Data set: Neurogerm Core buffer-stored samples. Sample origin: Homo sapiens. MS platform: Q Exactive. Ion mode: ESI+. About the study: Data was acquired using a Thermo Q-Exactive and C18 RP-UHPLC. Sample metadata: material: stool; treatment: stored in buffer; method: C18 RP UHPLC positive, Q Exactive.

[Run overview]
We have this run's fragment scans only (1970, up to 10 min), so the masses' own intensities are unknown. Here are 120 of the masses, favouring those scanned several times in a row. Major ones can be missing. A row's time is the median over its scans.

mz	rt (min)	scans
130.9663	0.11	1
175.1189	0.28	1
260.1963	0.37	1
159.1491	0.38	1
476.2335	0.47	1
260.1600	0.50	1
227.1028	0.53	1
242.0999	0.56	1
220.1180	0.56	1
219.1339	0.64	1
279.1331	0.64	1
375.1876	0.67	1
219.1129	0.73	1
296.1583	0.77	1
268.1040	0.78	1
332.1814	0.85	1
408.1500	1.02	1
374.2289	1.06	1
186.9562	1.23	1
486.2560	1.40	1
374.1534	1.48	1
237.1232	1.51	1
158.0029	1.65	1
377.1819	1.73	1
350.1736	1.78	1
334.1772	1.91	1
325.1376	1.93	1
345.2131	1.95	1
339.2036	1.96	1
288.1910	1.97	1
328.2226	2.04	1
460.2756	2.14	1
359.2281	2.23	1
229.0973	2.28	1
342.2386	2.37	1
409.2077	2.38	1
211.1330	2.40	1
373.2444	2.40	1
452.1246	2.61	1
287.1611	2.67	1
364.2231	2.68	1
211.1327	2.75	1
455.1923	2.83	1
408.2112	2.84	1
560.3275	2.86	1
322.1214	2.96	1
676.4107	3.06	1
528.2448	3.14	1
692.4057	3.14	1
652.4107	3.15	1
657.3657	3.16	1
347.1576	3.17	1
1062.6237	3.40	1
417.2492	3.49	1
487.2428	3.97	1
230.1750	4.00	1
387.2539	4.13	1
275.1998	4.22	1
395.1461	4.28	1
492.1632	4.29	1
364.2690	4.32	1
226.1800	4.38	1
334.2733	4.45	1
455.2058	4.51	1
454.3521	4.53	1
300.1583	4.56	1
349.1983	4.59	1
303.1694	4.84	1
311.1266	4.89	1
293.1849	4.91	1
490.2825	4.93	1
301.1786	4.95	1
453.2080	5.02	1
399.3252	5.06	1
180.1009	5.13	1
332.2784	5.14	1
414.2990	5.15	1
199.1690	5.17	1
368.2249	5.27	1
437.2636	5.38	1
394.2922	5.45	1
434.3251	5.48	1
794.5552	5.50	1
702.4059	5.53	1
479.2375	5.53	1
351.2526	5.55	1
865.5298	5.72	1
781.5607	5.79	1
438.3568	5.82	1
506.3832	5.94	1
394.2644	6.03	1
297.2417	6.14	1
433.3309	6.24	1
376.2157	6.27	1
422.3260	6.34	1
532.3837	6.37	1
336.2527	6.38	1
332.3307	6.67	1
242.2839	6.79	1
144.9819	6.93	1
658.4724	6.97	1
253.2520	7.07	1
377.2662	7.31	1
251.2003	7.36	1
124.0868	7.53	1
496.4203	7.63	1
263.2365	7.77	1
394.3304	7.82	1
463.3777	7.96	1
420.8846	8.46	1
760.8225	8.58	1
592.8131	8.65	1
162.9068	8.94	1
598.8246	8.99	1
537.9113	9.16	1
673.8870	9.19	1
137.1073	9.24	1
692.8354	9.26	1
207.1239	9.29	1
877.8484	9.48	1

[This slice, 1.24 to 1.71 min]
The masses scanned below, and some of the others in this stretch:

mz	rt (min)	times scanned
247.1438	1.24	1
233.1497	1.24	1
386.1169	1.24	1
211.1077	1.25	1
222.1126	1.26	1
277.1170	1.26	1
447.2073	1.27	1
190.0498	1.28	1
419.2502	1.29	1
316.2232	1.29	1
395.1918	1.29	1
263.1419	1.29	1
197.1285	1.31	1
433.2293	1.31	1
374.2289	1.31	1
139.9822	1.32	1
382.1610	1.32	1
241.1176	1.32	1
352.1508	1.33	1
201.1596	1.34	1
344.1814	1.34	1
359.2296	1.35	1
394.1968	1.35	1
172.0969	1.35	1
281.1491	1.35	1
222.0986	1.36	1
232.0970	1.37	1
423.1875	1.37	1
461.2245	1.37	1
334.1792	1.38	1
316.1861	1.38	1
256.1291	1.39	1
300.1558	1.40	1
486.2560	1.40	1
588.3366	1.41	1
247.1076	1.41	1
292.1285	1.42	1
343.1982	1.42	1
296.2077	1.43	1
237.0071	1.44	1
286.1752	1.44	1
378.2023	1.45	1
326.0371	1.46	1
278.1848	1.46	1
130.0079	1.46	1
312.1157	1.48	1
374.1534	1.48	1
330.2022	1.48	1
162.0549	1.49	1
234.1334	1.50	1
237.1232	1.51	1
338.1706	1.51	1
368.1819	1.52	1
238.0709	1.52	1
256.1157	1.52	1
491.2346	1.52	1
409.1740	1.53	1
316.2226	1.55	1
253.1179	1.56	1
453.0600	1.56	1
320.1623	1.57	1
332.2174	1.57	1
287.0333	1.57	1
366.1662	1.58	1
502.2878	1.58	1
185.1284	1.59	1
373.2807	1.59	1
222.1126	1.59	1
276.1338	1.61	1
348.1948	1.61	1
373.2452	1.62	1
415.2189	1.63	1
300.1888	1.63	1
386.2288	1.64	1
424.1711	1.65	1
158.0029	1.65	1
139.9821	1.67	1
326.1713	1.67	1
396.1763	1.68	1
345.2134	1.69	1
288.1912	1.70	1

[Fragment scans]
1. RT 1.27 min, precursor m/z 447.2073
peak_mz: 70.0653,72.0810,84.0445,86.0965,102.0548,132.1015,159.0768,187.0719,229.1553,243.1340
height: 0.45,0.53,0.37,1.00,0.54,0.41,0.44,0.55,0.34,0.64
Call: Ion C18H31N4O9+, likely [M+H]+ of C18H30N4O9; structure open. Likely class: Polypeptides. This scan alone may not settle the call.
Peak formulas, by exact mass: 243.1340 = C11H19N2O4+; 229.1553 = C11H21N2O3+; 187.0719 = C7H11N2O4+; 159.0768 = C6H11N2O3+; 132.1015 = C6H14NO2+; 102.0548 = C4H8NO2+; 86.0965 = C5H12N+; 84.0445 = C4H6NO+; 72.0810 = C4H10N+; 70.0653 = C4H8N+

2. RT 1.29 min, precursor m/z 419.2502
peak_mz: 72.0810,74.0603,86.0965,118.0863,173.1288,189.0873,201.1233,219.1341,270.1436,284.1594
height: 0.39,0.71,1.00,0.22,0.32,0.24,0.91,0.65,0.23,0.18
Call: Best ion formula, uncertain: C18H35N4O7+.
Peak formulas, by exact mass: 284.1594 = C13H22N3O4+; 270.1436 = C12H20N3O4+; 219.1341 = C9H19N2O4+; 201.1233 = C9H17N2O3+; 189.0873 = C7H13N2O4+; 173.1288 = C8H17N2O2+; 118.0863 = C5H12NO2+; 86.0965 = C5H12N+; 74.0603 = C3H8NO+; 72.0810 = C4H10N+

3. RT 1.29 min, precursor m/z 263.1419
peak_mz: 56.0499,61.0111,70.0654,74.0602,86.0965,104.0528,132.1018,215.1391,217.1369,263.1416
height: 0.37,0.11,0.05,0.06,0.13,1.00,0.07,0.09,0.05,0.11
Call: Ion C11H23N2O3S+, likely [M+H]+ of C11H22N2O3S; structure open. Likely class: Carboxylic acids and derivatives.
Peak formulas, by exact mass: 263.1416 = C11H23N2O3S+ (precursor); 217.1369 = C10H21N2OS+; 215.1391 = C10H19N2O3+; 132.1018 = C6H14NO2+; 104.0528 = C4H10NS+; 86.0965 = C5H12N+; 74.0602 = C3H8NO+; 70.0654 = C4H8N+; 61.0111 = C2H5S+; 56.0499 = C3H6N+

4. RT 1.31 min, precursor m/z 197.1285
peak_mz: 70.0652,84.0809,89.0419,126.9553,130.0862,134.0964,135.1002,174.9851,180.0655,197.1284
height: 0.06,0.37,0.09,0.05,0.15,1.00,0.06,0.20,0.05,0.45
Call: Ion C10H17N2O2+, likely [M+H]+ of C10H16N2O2; structure open.
Ranked candidates for C10H16N2O2 [M+H]+: alpha-Amino-1H-pyrrole-1-hexanoic acid, NC(CCCCn1cccc1)C(=O)O, p=35%; Amyclenomycin, NC1C=CC(CCC(N)C(=O)O)C=C1, p=6%; none of these, p=59%
Peak formulas, by exact mass: 197.1284 = C10H17N2O2+ (precursor); 134.0964 = C9H12N+; 130.0862 = C6H12NO2+; 84.0809 = C5H10N+; 70.0652 = C4H8N+

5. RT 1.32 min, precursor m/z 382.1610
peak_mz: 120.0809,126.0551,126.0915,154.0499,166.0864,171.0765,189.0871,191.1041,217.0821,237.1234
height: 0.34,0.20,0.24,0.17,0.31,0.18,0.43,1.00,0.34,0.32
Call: Ion C17H24N3O7+, likely [M+H]+ of C17H23N3O7; structure open.
Ranked candidates for C17H23N3O7 [M+H]+: Ser-Glu-Phe, NC(CO)C(=O)NC(CCC(=O)O)C(=O)NC(Cc1ccccc1)C(=O)O, p=48%; none of these, p=52%
Peak formulas, by exact mass: 237.1234 = C12H17N2O3+; 217.0821 = C8H13N2O5+; 189.0871 = C7H13N2O4+; 171.0765 = C7H11N2O3+; 166.0864 = C9H12NO2+; 154.0499 = C7H8NO3+; 126.0915 = C7H12NO+; 126.0551 = C6H8NO2+; 120.0809 = C8H10N+

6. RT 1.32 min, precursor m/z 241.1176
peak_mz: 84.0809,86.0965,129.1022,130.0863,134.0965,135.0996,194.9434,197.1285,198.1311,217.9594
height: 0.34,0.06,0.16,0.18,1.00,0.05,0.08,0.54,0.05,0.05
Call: Ion C11H17N2O4+, likely [M+H]+ of C11H16N2O4; structure open. Likely class: Carboxylic acids and derivatives.
Ranked candidates for C11H16N2O4 [M+H]+: NC(CCCCn1cccc1C(=O)O)C(=O)O (in silico), p=12%; none of these, p=88%
Peak formulas, by exact mass: 197.1285 = C10H17N2O2+; 134.0965 = C9H12N+; 130.0863 = C6H12NO2+; 129.1022 = C6H13N2O+; 86.0965 = C5H12N+; 84.0809 = C5H10N+

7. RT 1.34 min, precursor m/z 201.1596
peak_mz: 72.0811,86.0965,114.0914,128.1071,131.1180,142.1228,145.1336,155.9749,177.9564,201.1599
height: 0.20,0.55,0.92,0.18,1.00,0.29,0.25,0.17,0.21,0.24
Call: Ion C10H21N2O2+, likely [M+H]+ of C10H20N2O2; structure open.
Peak formulas, by exact mass: 201.1599 = C10H21N2O2+ (precursor); 145.1336 = C7H17N2O+; 142.1228 = C8H16NO+; 131.1180 = C6H15N2O+; 128.1071 = C7H14NO+; 114.0914 = C6H12NO+; 86.0965 = C5H12N+; 72.0811 = C4H10N+

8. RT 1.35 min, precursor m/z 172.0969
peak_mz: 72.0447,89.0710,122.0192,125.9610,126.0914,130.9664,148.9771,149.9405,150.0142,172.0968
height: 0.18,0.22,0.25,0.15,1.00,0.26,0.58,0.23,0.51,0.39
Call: Ion C8H14NO3+, likely [M+H]+ of C8H13NO3; structure open. Some main peaks are unassigned, so the spectrum may be mixed.

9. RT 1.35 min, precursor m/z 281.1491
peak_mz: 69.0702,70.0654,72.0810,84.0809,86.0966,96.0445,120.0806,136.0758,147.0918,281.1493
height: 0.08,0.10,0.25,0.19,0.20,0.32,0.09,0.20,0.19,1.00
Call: Ion C14H21N2O4+, likely [M+H]+ of C14H20N2O4; structure open.
Peak formulas, by exact mass: 281.1493 = C14H21N2O4+ (precursor); 147.0918 = C9H11N2+; 136.0758 = C8H10NO+; 120.0806 = C8H10N+; 96.0445 = C5H6NO+; 86.0966 = C5H12N+; 84.0809 = C5H10N+; 72.0810 = C4H10N+; 70.0654 = C4H8N+; 69.0702 = C5H9+

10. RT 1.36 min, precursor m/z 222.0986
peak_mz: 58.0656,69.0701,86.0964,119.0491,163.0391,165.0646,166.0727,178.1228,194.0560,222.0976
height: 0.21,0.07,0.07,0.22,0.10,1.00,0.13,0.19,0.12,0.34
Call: Best ion formula, uncertain: C9H12N5O2+.
Peak formulas, by exact mass: 222.0976 = C9H12N5O2+ (precursor); 166.0727 = C6H8N5O+; 165.0646 = C6H7N5O+•; 69.0701 = C5H9+; 58.0656 = C3H8N+

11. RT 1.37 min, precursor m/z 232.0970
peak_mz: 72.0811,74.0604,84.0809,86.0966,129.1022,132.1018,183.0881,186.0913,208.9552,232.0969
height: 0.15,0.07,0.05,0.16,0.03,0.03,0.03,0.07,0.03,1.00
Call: Best ion formula, uncertain: C13H14NO3+.

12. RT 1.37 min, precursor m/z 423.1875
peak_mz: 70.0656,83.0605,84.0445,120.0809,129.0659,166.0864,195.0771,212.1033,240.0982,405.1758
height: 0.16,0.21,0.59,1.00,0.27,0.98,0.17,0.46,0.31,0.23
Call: Ion C19H27N4O7+, likely [M+H]+ of C19H26N4O7; structure open.
Ranked candidates for C19H26N4O7 [M+H]+: Gln-Glu-Phe, NC(=O)CCC(N)C(=O)NC(CCC(=O)O)C(=O)NC(Cc1ccccc1)C(=O)O, p=27%; Glu-Gln-Phe, NC(=O)CCC(NC(=O)C(N)CCC(=O)O)C(=O)NC(Cc1ccccc1)C(=O)O, p=10%; none of these, p=63%
Peak formulas, by exact mass: 405.1758 = C19H25N4O6+; 240.0982 = C10H14N3O4+; 212.1033 = C9H14N3O3+; 195.0771 = C9H11N2O3+; 166.0864 = C9H12NO2+; 129.0659 = C5H9N2O2+; 120.0809 = C8H10N+; 84.0445 = C4H6NO+; 83.0605 = C4H7N2+; 70.0656 = C4H8N+

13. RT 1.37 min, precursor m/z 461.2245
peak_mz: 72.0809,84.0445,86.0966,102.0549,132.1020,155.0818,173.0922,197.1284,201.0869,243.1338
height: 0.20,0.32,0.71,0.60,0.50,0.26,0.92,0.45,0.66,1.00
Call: Ion C19H33N4O9+, likely [M+H]+ of C19H32N4O9; structure open. Likely class: Polypeptides.
Peak formulas, by exact mass: 243.1338 = C11H19N2O4+; 201.0869 = C8H13N2O4+; 197.1284 = C10H17N2O2+; 173.0922 = C7H13N2O3+; 155.0818 = C7H11N2O2+; 132.1020 = C6H14NO2+; 102.0549 = C4H8NO2+; 86.0966 = C5H12N+; 84.0445 = C4H6NO+; 72.0809 = C4H10N+

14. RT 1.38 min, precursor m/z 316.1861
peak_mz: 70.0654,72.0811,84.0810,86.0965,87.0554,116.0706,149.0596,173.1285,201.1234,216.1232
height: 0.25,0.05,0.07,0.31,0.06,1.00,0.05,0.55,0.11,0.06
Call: Ion C14H26N3O5+, likely [M+H]+ of C14H25N3O5; structure open.
Ranked candidates for C14H25N3O5 [M+H]+: Ser-Ile-Pro, CCC(C)C(NC(=O)C(N)CO)C(=O)N1CCCC1C(=O)O, p=22%; Ser-Leu-Pro, CC(C)CC(NC(=O)C(N)CO)C(=O)N1CCCC1C(=O)O, p=17%; none of these, p=61%
Peak formulas, by exact mass: 216.1232 = C10H18NO4+; 201.1234 = C9H17N2O3+; 173.1285 = C8H17N2O2+; 149.0596 = C9H9O2+; 116.0706 = C5H10NO2+; 87.0554 = C3H7N2O+; 86.0965 = C5H12N+; 84.0810 = C5H10N+; 72.0811 = C4H10N+; 70.0654 = C4H8N+

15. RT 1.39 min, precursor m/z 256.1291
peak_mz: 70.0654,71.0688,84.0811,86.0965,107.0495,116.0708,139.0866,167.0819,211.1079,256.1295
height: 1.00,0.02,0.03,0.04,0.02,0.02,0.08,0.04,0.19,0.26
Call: The ion is C11H18N3O4+.
Peak formulas, by exact mass: 256.1295 = C11H18N3O4+ (precursor); 211.1079 = C10H15N2O3+; 139.0866 = C7H11N2O+; 86.0965 = C5H12N+; 70.0654 = C4H8N+

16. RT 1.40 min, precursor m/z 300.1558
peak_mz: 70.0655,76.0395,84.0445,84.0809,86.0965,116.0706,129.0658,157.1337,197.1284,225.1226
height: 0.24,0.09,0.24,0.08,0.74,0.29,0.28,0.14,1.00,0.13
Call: Ion C13H22N3O5+, likely [M+H]+ of C13H21N3O5; structure open.
Peak formulas, by exact mass: 225.1226 = C11H17N2O3+; 197.1284 = C10H17N2O2+; 157.1337 = C8H17N2O+; 129.0658 = C5H9N2O2+; 116.0706 = C5H10NO2+; 86.0965 = C5H12N+; 84.0809 = C5H10N+; 84.0445 = C4H6NO+; 76.0395 = C2H6NO2+; 70.0655 = C4H8N+

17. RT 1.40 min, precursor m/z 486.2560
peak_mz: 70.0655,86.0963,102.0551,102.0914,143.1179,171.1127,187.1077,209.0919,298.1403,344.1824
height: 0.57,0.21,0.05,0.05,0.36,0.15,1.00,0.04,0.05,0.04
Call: Ion C21H36N5O8+, likely [M+H]+ of C21H35N5O8; structure open.
Peak formulas, by exact mass: 298.1403 = C13H20N3O5+; 209.0919 = C10H13N2O3+; 187.1077 = C8H15N2O3+; 171.1127 = C8H15N2O2+; 143.1179 = C7H15N2O+; 102.0914 = C5H12NO+; 102.0551 = C4H8NO2+; 86.0963 = C5H12N+; 70.0655 = C4H8N+

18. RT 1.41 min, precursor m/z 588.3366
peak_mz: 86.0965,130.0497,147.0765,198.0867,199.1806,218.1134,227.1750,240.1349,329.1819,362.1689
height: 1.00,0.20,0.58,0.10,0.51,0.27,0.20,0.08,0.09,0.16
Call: Ion C25H46N7O9+, likely [M+H]+ of C25H45N7O9; structure open. Likely class: Polypeptides.
Peak formulas, by exact mass: 362.1689 = C15H26N2O8+•; 240.1349 = C11H18N3O3+; 227.1750 = C12H23N2O2+; 218.1134 = C8H16N3O4+; 199.1806 = C11H23N2O+; 198.0867 = C8H12N3O3+; 147.0765 = C5H11N2O3+; 130.0497 = C5H8NO3+; 86.0965 = C5H12N+

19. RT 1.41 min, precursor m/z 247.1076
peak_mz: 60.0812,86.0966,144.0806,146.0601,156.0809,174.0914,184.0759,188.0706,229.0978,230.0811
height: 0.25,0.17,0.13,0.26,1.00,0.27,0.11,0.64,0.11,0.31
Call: Ion C13H15N2O3+, likely [M+H]+ of C13H14N2O3; structure open.
Ranked candidates for C13H14N2O3 [M+H]+: O=C(O)C1Cc2c([nH]c3ccccc23)C(CO)N1, p=43%; 2-amino-5-(1H-indol-3-yl)-4-oxopentanoic acid, NC(CC(=O)Cc1c[nH]c2ccccc12)C(=O)O, p=4%; none of these, p=53%
Peak formulas, by exact mass: 230.0811 = C13H12NO3+; 229.0978 = C13H13N2O2+; 188.0706 = C11H10NO2+; 184.0759 = C12H10NO+; 174.0914 = C11H12NO+; 156.0809 = C11H10N+; 146.0601 = C9H8NO+; 144.0806 = C10H10N+; 60.0812 = C3H10N+

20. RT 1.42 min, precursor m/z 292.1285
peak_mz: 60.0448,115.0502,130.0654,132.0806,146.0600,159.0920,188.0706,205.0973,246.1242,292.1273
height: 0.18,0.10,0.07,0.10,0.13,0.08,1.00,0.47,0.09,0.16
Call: Likely NC(CO)C(=O)NC(Cc1c[nH]c2ccccc12)C(=O)O or a close isomer (C14H17N3O4, [M+H]+). Likely class: Carboxylic acids and derivatives.
Peak formulas, by exact mass: 292.1273 = C14H18N3O4+ (precursor); 246.1242 = C13H16N3O2+; 205.0973 = C11H13N2O2+; 188.0706 = C11H10NO2+; 159.0920 = C10H11N2+; 146.0600 = C9H8NO+; 132.0806 = C9H10N+; 130.0654 = C9H8N+; 115.0502 = C4H7N2O2+; 60.0448 = C2H6NO+

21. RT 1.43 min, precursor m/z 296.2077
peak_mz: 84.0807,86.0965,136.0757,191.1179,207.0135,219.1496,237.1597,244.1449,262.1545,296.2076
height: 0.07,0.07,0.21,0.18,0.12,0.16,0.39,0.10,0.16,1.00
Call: Fragments with one fitting formula: 86.0965 C5H12N+, 84.0807 C5H10N+.

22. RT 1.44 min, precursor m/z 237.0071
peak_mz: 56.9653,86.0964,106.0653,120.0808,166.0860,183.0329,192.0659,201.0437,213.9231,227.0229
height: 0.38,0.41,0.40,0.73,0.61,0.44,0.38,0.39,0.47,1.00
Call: Likely calcium adduct ion: CaC9H9O5+.

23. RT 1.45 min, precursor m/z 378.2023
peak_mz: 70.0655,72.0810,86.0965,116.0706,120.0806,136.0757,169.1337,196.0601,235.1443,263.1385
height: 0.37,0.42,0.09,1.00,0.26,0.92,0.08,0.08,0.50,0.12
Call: Ion C19H28N3O5+, likely [M+H]+ of C19H27N3O5; structure open.
Ranked candidates for C19H27N3O5 [M+H]+: Val-Tyr-Pro, CC(C)C(N)C(=O)NC(Cc1ccc(O)cc1)C(=O)N1CCCC1C(=O)O, p=27%; Tyr-Val-Pro, CC(C)C(NC(=O)C(N)Cc1ccc(O)cc1)C(=O)N1CCCC1C(=O)O, p=20%; none of these, p=53%
Peak formulas, by exact mass: 263.1385 = C14H19N2O3+; 235.1443 = C13H19N2O2+; 196.0601 = C9H10NO4+; 169.1337 = C9H17N2O+; 136.0757 = C8H10NO+; 120.0806 = C8H10N+; 116.0706 = C5H10NO2+; 86.0965 = C5H12N+; 72.0810 = C4H10N+; 70.0655 = C4H8N+

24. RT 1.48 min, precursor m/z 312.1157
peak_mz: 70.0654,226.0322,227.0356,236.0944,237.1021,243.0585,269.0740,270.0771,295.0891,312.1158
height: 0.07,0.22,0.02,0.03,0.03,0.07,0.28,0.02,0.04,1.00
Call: Ion C17H18N3OS+, likely [M+H]+ of C17H17N3OS; structure open. Likely class: Benzothiazepines.
Ranked candidates for C17H17N3OS [M+H]+: 6-piperazin-1-ylbenzo[b][1,4]benzothiazepin-2-ol, Oc1ccc2c(c1)Sc1ccccc1C(N1CCNCC1)=N2, p=59%; 6-piperazin-1-ylbenzo[b][1,4]benzothiazepin-9-ol, Oc1ccc2c(c1)Sc1ccccc1N=C2N1CCNCC1, p=5%; none of these, p=36%
Peak formulas, by exact mass: 312.1158 = C17H18N3OS+ (precursor); 295.0891 = C17H15N2OS+; 269.0740 = C15H13N2OS+; 243.0585 = C13H11N2OS+; 237.1021 = C15H13N2O+; 226.0322 = C13H8NOS+; 70.0654 = C4H8N+

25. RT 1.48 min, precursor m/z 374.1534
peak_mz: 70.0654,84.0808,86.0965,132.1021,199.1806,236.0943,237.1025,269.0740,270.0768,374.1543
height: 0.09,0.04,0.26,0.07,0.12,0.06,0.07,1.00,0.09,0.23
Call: Formula candidates: C19H24N3O3S+, score 0.75. The first would be C19H23N3O3S as [M+H]+. Under C19H24N3O3S+: assigned ions: 269.0740 C15H13N2OS+, 237.1025 C15H13N2O+, 132.1021 C6H14NO2+, 86.0965 C5H12N+, 84.0808 C5H10N+, 70.0654 C4H8N+.

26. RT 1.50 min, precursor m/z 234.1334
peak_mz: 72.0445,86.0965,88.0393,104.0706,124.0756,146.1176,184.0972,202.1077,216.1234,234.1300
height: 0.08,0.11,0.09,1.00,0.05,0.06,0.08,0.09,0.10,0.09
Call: [M+H]+ of C10H19NO5; best candidate, uncertain: Methyl pantothenate, COC(=O)CCNC(=O)C(O)C(C)(C)CO. Likely class: Carboxylic acids and derivatives.
Ranked candidates for C10H19NO5 [M+H]+: Methyl pantothenate, COC(=O)CCNC(=O)C(O)C(C)(C)CO, p=64%; none of these, p=36%
Peak formulas, by exact mass: 216.1234 = C10H18NO4+; 202.1077 = C9H16NO4+; 184.0972 = C9H14NO3+; 146.1176 = C7H16NO2+; 124.0756 = C7H10NO+; 104.0706 = C4H10NO2+; 88.0393 = C3H6NO2+; 86.0965 = C5H12N+; 72.0445 = C3H6NO+

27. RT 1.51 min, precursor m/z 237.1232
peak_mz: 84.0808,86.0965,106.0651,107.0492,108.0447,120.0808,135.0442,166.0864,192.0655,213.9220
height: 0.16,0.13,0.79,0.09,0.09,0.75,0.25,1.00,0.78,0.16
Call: The ion is C12H17N2O3+. Likely class: Carboxylic acids and derivatives.
Peak formulas, by exact mass: 192.0655 = C10H10NO3+; 166.0864 = C9H12NO2+; 135.0442 = C8H7O2+; 120.0808 = C8H10N+; 108.0447 = C6H6NO+; 107.0492 = C7H7O+; 106.0651 = C7H8N+; 86.0965 = C5H12N+; 84.0808 = C5H10N+

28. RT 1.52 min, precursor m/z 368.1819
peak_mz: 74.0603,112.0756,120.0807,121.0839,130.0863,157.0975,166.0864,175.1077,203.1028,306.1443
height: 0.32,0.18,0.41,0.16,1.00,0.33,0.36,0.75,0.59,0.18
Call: Tentatively Thr-Thr-Phe, CC(O)C(N)C(=O)NC(C(=O)NC(Cc1ccccc1)C(=O)O)C(C)O or a related isomer (C17H25N3O6, [M+H]+).
Peak formulas, by exact mass: 306.1443 = C15H20N3O4+; 203.1028 = C8H15N2O4+; 175.1077 = C7H15N2O3+; 166.0864 = C9H12NO2+; 157.0975 = C7H13N2O2+; 130.0863 = C6H12NO2+; 120.0807 = C8H10N+; 112.0756 = C6H10NO+; 74.0603 = C3H8NO+

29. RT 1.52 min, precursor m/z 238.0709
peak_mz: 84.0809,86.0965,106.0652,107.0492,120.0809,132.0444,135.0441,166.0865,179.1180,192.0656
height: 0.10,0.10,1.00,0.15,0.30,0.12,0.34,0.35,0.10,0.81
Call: [M+H]+ of C11H11NO5; best candidate, uncertain: 3-[[carboxy(phenyl)methyl]amino]-3-oxopropanoic acid, O=C(O)CC(=O)NC(C(=O)O)c1ccccc1.
Ranked candidates for C11H11NO5 [M+H]+: 3-[[carboxy(phenyl)methyl]amino]-3-oxopropanoic acid, O=C(O)CC(=O)NC(C(=O)O)c1ccccc1, p=69%; none of these, p=31%
Peak formulas, by exact mass: 192.0656 = C10H10NO3+; 166.0865 = C9H12NO2+; 135.0441 = C8H7O2+; 132.0444 = C8H6NO+; 120.0809 = C8H10N+; 107.0492 = C7H7O+; 106.0652 = C7H8N+

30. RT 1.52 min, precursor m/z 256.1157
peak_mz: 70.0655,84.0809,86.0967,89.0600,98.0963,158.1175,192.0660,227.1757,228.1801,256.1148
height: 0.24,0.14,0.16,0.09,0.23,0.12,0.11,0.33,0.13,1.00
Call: Appears at about the same time as scan 26, and together they fit one molecule, C10H19NO5, as [M+H]+ there and [M+Na]+ here. The ion is then C10H19NNaO5+.
Ranked candidates for C10H19NO5 [M+Na]+: Hopantenic acid, CC(C)(CO)C(O)C(=O)NCCCC(=O)O, p=18%; CC(CNC(=O)C(O)C(C)(C)CO)C(=O)O, p=5%; none of these, p=77%
Peak formulas, by exact mass: 256.1148 = C10H19NNaO5+ (precursor); 158.1175 = C8H16NO2+; 98.0963 = C6H12N+; 89.0600 = C4H9O2+; 86.0967 = C5H12N+; 84.0809 = C5H10N+; 70.0655 = C4H8N+

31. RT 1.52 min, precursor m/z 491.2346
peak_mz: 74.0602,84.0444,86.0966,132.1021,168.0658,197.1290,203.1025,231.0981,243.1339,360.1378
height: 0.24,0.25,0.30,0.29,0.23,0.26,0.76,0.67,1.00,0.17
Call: Ion C20H35N4O10+, likely [M+H]+ of C20H34N4O10; structure open. Likely class: Polypeptides.
Ranked candidates for C20H34N4O10 [M+H]+: CC(C)CC(NC(=O)C(CCC(=O)O)NC(=O)C(CCC(=O)O)NC(=O)C(N)C(C)O)C(=O)O (in silico), p=9%; CCC(C)C(NC(=O)C(CCC(=O)O)NC(=O)C(CCC(=O)O)NC(=O)C(N)C(C)O)C(=O)O (in silico), p=3%; none of these, p=88%
Peak formulas, by exact mass: 243.1339 = C11H19N2O4+; 231.0981 = C9H15N2O5+; 203.1025 = C8H15N2O4+; 197.1290 = C10H17N2O2+; 168.0658 = C8H10NO3+; 132.1021 = C6H14NO2+; 86.0966 = C5H12N+; 84.0444 = C4H6NO+; 74.0602 = C3H8NO+

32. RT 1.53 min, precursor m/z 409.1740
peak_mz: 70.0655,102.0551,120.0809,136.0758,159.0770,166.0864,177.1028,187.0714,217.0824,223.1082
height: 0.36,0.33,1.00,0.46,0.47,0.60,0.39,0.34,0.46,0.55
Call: Ion C18H25N4O7+, likely [M+H]+ of C18H24N4O7; structure open.
Peak formulas, by exact mass: 223.1082 = C11H15N2O3+; 217.0824 = C8H13N2O5+; 187.0714 = C7H11N2O4+; 177.1028 = C10H13N2O+; 166.0864 = C9H12NO2+; 159.0770 = C6H11N2O3+; 136.0758 = C8H10NO+; 120.0809 = C8H10N+; 102.0551 = C4H8NO2+; 70.0655 = C4H8N+

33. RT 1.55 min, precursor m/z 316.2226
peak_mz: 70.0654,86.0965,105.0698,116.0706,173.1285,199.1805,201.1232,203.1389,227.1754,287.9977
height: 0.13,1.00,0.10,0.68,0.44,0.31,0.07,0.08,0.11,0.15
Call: Ion C15H30N3O4+, likely [M+H]+ of C15H29N3O4; structure open.
Peak formulas, by exact mass: 227.1754 = C12H23N2O2+; 203.1389 = C9H19N2O3+; 201.1232 = C9H17N2O3+; 199.1805 = C11H23N2O+; 173.1285 = C8H17N2O2+; 116.0706 = C5H10NO2+; 105.0698 = C8H9+; 86.0965 = C5H12N+; 70.0654 = C4H8N+

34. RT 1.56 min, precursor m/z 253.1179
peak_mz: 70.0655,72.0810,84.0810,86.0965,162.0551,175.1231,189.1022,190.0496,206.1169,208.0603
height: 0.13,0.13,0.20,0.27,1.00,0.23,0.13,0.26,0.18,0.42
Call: The ion is C12H17N2O4+.
Peak formulas, by exact mass: 208.0603 = C10H10NO4+; 190.0496 = C10H8NO3+; 189.1022 = C11H13N2O+; 175.1231 = C11H15N2+; 162.0551 = C9H8NO2+; 86.0965 = C5H12N+; 84.0810 = C5H10N+; 72.0810 = C4H10N+; 70.0655 = C4H8N+

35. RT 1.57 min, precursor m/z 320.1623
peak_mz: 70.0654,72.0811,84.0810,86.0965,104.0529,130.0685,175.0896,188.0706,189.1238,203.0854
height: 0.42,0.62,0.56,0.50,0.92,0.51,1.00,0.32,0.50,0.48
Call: Ion C13H26N3O4S+, likely [M+H]+ of C13H25N3O4S; structure open.
Ranked candidates for C13H25N3O4S [M+H]+: Met-Ala-Val, CSCCC(N)C(=O)NC(C)C(=O)NC(C(=O)O)C(C)C, p=44%; none of these, p=56%
Peak formulas, by exact mass: 203.0854 = C8H15N2O2S+; 189.1238 = C8H17N2O3+; 175.0896 = C7H15N2OS+; 130.0685 = C6H12NS+; 104.0529 = C4H10NS+; 86.0965 = C5H12N+; 84.0810 = C5H10N+; 72.0811 = C4H10N+; 70.0654 = C4H8N+

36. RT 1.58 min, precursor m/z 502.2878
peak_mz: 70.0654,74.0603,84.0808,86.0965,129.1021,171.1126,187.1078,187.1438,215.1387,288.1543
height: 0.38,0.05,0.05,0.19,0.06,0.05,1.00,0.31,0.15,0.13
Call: Fragments with one fitting formula: 129.1021 C6H13N2O+, 86.0965 C5H12N+, 74.0603 C3H8NO+, 70.0654 C4H8N+.

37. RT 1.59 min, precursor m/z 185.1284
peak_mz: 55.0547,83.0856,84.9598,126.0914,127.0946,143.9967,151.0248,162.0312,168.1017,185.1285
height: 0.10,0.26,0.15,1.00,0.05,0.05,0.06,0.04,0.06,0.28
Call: Ion C9H17N2O2+, likely [M+H]+ of C9H16N2O2; structure open.
Peak formulas, by exact mass: 185.1285 = C9H17N2O2+ (precursor); 168.1017 = C9H14NO2+; 126.0914 = C7H12NO+; 83.0856 = C6H11+; 55.0547 = C4H7+

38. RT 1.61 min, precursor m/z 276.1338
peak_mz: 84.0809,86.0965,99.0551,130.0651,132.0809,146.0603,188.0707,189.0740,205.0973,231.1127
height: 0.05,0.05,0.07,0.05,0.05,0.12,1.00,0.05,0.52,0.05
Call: Likely Alanyl-tryptophan, CC(N)C(=O)NC(Cc1c[nH]c2ccccc12)C(=O)O or a close isomer (C14H17N3O3, [M+H]+). Likely class: Carboxylic acids and derivatives.
Peak formulas, by exact mass: 231.1127 = C13H15N2O2+; 205.0973 = C11H13N2O2+; 188.0707 = C11H10NO2+; 146.0603 = C9H8NO+; 132.0809 = C9H10N+; 130.0651 = C9H8N+; 99.0551 = C4H7N2O+; 86.0965 = C5H12N+; 84.0809 = C5H10N+

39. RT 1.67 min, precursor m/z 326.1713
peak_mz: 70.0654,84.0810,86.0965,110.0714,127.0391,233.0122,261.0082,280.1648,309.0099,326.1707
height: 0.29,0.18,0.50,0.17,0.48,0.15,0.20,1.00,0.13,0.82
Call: Best ion formula, uncertain: C15H24N3O5+. This scan alone may not settle the call.
Peak formulas, by exact mass: 326.1707 = C15H24N3O5+ (precursor); 280.1648 = C14H22N3O3+; 127.0391 = C6H7O3+; 110.0714 = C5H8N3+; 86.0965 = C5H12N+; 84.0810 = C5H10N+; 70.0654 = C4H8N+

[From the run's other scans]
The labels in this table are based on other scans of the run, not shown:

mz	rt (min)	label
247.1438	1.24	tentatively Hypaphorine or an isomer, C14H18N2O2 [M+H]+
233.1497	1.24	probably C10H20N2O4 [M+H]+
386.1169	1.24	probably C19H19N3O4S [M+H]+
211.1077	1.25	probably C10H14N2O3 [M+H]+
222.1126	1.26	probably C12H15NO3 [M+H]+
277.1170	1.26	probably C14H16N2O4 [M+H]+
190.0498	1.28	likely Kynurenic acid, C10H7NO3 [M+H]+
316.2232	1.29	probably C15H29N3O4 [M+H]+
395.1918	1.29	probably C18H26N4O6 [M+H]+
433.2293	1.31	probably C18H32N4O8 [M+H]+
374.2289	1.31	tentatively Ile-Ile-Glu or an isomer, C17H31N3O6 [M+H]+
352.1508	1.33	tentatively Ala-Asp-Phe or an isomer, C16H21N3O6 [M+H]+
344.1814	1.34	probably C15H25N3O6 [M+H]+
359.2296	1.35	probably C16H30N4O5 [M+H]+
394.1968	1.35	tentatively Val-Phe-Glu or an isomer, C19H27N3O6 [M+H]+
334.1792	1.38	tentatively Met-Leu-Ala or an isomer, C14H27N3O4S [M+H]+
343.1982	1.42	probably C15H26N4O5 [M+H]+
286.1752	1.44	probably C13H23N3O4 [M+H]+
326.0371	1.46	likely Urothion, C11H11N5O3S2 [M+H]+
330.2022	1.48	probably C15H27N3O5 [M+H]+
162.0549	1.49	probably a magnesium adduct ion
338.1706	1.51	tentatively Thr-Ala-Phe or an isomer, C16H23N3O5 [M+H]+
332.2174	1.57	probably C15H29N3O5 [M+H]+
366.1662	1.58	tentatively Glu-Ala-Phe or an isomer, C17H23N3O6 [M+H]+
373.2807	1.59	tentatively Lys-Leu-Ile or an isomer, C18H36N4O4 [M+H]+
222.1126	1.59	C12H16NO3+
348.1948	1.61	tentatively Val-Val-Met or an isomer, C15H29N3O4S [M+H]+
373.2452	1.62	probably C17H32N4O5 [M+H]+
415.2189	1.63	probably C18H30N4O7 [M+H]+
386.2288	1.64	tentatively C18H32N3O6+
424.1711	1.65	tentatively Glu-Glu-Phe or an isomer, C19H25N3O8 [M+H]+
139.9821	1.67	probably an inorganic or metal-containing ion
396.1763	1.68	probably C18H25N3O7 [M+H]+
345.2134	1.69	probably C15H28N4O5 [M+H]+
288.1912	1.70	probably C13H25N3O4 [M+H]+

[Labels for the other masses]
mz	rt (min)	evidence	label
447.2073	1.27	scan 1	probably C18H30N4O9 [M+H]+
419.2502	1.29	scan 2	tentatively C18H35N4O7+
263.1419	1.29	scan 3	probably C11H22N2O3S [M+H]+
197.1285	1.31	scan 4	probably C10H16N2O2 [M+H]+
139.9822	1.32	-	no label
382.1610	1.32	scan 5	probably C17H23N3O7 [M+H]+
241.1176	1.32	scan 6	probably C11H16N2O4 [M+H]+
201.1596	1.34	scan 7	probably C10H20N2O2 [M+H]+
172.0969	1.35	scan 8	probably C8H13NO3 [M+H]+ (the spectrum may be mixed)
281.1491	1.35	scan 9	probably C14H20N2O4 [M+H]+
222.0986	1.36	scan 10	tentatively C9H12N5O2+
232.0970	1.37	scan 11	tentatively C13H14NO3+
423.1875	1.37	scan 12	probably C19H26N4O7 [M+H]+
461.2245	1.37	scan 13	probably C19H32N4O9 [M+H]+
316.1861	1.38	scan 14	probably C14H25N3O5 [M+H]+
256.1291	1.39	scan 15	C11H18N3O4+
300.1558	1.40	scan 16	probably C13H21N3O5 [M+H]+
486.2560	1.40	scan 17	probably C21H35N5O8 [M+H]+
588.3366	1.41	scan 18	probably C25H45N7O9 [M+H]+
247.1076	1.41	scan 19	probably C13H14N2O3 [M+H]+
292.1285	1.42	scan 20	likely NC(CO)C(=O)NC(Cc1c[nH]c2ccccc12)C(=O)O or an isomer, C14H17N3O4 [M+H]+
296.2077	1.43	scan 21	no label
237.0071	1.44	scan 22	probably a calcium adduct ion
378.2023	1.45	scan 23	probably C19H27N3O5 [M+H]+
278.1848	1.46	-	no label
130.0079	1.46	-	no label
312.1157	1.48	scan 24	probably C17H17N3OS [M+H]+
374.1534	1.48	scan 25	no label
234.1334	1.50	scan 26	tentatively Methyl pantothenate, C10H19NO5 [M+H]+
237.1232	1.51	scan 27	C12H17N2O3+
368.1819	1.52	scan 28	tentatively Thr-Thr-Phe or an isomer, C17H25N3O6 [M+H]+
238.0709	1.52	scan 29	tentatively 3-[[carboxy(phenyl)methyl]amino]-3-oxopropanoic acid, C11H11NO5 [M+H]+
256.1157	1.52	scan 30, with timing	probably [M+Na]+ of the molecule that gives 234.1334 (tentatively Methyl pantothenate)
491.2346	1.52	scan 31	probably C20H34N4O10 [M+H]+
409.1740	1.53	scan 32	probably C18H24N4O7 [M+H]+
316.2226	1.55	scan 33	probably C15H29N3O4 [M+H]+
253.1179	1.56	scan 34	C12H17N2O4+
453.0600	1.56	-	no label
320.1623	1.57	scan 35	probably C13H25N3O4S [M+H]+
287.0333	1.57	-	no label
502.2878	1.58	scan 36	no label
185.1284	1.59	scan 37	probably C9H16N2O2 [M+H]+
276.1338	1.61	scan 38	likely Alanyl-tryptophan or an isomer, C14H17N3O3 [M+H]+
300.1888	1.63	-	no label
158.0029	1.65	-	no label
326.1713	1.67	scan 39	tentatively C15H24N3O5+

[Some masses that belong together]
- At 1.50 min, 2 masses probably come from one molecule, tentatively Methyl pantothenate (C10H19NO5): 234.1334 [M+H]+ and 256.1157 [M+Na]+.